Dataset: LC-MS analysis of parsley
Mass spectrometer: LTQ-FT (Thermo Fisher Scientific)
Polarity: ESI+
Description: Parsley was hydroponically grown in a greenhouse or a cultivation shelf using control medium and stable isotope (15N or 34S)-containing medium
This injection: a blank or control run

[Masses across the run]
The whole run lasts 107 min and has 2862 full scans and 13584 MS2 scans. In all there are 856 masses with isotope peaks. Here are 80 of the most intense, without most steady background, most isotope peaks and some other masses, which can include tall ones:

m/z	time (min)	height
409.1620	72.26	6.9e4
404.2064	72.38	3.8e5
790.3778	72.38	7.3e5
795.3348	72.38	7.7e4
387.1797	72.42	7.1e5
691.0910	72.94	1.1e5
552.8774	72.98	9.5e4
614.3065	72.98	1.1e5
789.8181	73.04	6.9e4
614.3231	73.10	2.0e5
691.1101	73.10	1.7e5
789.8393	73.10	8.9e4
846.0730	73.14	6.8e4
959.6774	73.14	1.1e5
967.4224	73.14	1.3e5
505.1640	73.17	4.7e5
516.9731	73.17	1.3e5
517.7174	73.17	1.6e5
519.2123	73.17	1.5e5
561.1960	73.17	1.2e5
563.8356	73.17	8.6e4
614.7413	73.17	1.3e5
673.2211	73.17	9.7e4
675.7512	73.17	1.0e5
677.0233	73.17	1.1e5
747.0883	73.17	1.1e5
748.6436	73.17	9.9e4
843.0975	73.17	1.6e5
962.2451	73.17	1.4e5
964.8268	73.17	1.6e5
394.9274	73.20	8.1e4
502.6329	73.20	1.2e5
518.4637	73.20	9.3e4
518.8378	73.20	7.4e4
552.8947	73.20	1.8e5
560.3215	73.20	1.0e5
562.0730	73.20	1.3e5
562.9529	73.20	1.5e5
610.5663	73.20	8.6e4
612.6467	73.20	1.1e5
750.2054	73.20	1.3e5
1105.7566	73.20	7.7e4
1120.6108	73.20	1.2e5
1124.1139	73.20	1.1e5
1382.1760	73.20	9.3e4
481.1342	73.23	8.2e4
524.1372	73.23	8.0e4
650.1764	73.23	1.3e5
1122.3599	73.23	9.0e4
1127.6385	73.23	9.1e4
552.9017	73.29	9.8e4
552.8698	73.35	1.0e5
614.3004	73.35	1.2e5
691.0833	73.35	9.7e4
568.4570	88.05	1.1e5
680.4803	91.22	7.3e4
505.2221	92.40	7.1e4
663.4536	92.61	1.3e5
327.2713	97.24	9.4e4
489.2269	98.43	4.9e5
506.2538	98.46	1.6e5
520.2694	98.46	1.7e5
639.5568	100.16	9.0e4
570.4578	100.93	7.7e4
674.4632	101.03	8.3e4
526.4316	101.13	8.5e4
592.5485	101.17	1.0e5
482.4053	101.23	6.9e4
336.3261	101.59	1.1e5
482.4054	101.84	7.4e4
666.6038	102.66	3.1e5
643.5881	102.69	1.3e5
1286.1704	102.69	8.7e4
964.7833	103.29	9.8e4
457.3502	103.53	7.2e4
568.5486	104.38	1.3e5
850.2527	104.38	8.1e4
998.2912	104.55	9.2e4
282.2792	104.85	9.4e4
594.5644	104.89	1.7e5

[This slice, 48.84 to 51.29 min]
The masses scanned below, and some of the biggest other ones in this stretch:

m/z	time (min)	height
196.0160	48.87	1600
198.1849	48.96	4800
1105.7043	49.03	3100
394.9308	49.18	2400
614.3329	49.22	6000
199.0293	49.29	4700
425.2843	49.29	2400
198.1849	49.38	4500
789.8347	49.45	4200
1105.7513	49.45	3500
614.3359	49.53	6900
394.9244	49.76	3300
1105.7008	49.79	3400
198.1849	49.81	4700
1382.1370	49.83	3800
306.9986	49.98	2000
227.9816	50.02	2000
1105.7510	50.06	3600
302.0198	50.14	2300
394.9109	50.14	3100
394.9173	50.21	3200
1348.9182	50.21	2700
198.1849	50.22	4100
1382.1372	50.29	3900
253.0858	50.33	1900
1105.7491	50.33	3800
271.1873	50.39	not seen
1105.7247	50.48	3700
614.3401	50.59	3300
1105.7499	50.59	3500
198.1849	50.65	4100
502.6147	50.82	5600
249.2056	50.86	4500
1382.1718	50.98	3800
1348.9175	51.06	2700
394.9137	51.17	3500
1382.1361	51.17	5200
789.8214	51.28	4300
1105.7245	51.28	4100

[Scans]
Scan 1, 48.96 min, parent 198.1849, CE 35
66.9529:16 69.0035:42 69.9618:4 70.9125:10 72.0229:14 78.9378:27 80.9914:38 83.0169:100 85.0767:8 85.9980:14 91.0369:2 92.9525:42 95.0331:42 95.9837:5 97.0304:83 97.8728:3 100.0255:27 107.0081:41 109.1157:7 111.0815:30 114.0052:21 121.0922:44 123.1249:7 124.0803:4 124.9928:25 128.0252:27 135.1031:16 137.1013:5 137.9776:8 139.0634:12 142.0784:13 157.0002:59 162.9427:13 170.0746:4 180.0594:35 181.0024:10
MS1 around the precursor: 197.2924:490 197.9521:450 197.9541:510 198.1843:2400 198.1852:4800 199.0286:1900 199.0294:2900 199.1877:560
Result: Best ion formula, uncertain: C12H24NO+. Much of the strong signal is not assigned to this ion.

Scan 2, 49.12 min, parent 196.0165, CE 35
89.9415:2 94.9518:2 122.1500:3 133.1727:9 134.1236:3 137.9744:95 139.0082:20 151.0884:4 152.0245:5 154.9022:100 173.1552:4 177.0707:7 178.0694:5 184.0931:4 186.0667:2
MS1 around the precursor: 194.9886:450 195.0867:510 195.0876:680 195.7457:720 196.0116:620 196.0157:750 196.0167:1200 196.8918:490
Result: Reads as inorganic or metal-containing ion. Estimated probability 0.80. The spectrum may be mixed.

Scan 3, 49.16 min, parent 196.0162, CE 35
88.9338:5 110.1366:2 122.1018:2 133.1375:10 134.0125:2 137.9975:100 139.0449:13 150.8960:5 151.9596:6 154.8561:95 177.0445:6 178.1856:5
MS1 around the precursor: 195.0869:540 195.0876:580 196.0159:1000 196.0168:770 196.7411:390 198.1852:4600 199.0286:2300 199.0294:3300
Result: Reads as inorganic or metal-containing ion. This scan alone may not settle the call. Estimated probability 0.78. The spectrum may be mixed.

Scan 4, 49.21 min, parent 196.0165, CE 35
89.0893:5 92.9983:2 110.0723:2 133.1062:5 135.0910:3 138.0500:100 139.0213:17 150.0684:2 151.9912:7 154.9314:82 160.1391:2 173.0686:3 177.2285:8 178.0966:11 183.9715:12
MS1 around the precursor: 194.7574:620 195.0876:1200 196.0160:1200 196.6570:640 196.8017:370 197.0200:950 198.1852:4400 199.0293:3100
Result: Reads as inorganic or metal-containing ion. This scan alone may not settle the call. Estimated probability 0.78.

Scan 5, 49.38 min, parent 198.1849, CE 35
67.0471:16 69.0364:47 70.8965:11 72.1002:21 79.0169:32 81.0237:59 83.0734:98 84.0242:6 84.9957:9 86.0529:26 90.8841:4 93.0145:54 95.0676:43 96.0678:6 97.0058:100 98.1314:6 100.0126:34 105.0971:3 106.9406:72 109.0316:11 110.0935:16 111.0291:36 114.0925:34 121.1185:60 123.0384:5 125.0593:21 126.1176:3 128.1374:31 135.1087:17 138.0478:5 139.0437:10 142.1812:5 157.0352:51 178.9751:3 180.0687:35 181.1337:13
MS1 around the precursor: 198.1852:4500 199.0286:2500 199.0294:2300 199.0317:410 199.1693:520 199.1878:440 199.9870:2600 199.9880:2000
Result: Best ion formula, uncertain: C12H24NO+. Much of the strong signal is not assigned to this ion.

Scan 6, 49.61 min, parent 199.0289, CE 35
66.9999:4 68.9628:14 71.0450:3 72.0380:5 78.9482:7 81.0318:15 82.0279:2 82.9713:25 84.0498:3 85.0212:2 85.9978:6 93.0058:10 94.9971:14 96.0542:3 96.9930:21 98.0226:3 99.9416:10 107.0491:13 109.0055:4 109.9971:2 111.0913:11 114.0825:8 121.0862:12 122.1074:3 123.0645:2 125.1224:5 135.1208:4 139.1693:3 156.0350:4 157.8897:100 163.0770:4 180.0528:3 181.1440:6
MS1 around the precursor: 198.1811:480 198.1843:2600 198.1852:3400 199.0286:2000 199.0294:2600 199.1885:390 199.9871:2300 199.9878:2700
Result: No confident match or formula.

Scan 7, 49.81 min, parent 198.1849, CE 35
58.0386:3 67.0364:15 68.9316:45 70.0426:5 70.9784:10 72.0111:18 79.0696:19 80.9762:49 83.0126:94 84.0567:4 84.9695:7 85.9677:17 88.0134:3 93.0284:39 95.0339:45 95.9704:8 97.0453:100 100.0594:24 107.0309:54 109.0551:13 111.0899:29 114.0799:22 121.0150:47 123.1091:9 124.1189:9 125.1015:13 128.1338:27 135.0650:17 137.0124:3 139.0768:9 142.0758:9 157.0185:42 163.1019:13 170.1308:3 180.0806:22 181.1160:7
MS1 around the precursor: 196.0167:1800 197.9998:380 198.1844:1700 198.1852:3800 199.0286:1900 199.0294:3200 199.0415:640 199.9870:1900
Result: Best ion formula, uncertain: C12H24NO+. Much of the strong signal is not assigned to this ion.

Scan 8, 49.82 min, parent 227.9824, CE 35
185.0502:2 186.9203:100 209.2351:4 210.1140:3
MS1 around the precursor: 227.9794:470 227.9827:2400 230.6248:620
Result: Reads as inorganic or metal-containing ion. This scan alone may not settle the call. Estimated probability 0.78.

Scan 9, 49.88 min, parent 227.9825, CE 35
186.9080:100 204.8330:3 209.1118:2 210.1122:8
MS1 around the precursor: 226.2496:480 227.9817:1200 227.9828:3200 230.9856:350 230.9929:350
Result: Reads as inorganic or metal-containing ion. This scan alone may not settle the call. Estimated probability 0.78.

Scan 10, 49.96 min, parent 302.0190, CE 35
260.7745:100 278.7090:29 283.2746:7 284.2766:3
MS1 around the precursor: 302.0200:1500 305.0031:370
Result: Reads as inorganic or metal-containing ion. Estimated probability 0.65.

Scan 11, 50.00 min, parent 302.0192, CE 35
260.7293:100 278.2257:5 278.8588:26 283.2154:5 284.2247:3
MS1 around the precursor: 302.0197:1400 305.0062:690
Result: Reads as inorganic or metal-containing ion. Estimated probability 0.65.

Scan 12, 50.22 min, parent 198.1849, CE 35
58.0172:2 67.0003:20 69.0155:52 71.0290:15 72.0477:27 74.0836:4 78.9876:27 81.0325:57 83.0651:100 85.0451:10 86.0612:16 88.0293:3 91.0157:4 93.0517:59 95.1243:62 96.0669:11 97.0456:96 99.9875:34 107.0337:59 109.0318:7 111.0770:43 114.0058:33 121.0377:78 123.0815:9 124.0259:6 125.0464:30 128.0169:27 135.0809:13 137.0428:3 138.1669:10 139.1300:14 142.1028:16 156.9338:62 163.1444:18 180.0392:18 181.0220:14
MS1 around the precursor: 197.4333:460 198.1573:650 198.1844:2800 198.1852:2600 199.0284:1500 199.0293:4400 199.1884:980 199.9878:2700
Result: No annotation. The spectrum may be mixed.

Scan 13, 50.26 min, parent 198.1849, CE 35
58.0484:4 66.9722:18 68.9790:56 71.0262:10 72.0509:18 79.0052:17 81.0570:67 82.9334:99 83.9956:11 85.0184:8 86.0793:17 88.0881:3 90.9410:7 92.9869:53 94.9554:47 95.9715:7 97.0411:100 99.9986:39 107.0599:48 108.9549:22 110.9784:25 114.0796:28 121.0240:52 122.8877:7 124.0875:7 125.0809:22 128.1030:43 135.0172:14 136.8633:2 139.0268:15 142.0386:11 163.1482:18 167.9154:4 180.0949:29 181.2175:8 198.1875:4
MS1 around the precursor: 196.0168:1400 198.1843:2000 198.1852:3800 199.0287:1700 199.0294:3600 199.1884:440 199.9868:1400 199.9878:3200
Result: Best ion formula, uncertain: C12H24NO+. Much of the strong signal is not assigned to this ion.

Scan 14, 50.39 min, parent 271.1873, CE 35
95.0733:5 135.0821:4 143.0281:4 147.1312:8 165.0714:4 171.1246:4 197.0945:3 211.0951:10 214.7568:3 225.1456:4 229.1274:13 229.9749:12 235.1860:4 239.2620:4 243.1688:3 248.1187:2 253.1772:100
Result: Mass differences fit H2O to 253.1772.

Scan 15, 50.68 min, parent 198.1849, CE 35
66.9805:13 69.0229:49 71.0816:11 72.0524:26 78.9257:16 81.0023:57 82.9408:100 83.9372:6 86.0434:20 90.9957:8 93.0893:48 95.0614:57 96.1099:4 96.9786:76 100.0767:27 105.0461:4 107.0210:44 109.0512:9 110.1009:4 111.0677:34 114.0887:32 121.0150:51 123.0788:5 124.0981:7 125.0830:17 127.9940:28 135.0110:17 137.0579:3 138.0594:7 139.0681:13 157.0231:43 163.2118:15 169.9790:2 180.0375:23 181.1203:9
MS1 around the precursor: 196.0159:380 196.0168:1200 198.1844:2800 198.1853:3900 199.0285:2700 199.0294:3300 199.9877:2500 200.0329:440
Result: Best ion formula, uncertain: C12H24NO+. Much of the strong signal is not assigned to this ion.

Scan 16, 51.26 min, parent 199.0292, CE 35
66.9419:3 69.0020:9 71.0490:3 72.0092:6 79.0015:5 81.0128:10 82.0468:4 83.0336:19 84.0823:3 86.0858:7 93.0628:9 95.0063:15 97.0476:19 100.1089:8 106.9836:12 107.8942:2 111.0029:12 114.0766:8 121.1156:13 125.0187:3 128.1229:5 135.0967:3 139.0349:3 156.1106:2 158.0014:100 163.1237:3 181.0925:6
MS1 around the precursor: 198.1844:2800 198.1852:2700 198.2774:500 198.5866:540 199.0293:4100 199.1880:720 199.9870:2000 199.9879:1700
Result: Formula candidates: C6H7N4O2S+ 0.08.

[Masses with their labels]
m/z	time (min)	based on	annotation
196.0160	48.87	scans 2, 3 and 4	probably an inorganic or metal-containing ion
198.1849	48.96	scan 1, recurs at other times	tentatively C12H24NO+ (the spectrum may be mixed) (perhaps background, or a peak's tail)
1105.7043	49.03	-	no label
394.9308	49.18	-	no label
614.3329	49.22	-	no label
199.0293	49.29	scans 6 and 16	no label
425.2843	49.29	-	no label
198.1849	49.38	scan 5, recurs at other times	tentatively C12H24NO+ (the spectrum may be mixed) (perhaps background, or a peak's tail)
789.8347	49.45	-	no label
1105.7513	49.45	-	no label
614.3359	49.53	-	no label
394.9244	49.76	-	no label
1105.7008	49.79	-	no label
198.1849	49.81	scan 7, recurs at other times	tentatively C12H24NO+ (the spectrum may be mixed) (perhaps background, or a peak's tail)
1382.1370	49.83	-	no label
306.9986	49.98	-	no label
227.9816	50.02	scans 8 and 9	probably an inorganic or metal-containing ion
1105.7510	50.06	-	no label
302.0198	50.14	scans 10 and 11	probably an inorganic or metal-containing ion
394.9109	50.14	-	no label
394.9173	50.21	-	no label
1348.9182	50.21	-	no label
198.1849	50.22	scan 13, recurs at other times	tentatively C12H24NO+ (the spectrum may be mixed) (perhaps background, or a peak's tail)
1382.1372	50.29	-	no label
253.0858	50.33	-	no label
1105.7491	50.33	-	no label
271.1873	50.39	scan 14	no label
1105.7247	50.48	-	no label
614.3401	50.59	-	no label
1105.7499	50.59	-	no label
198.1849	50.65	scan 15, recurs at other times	tentatively C12H24NO+ (the spectrum may be mixed) (perhaps background, or a peak's tail)
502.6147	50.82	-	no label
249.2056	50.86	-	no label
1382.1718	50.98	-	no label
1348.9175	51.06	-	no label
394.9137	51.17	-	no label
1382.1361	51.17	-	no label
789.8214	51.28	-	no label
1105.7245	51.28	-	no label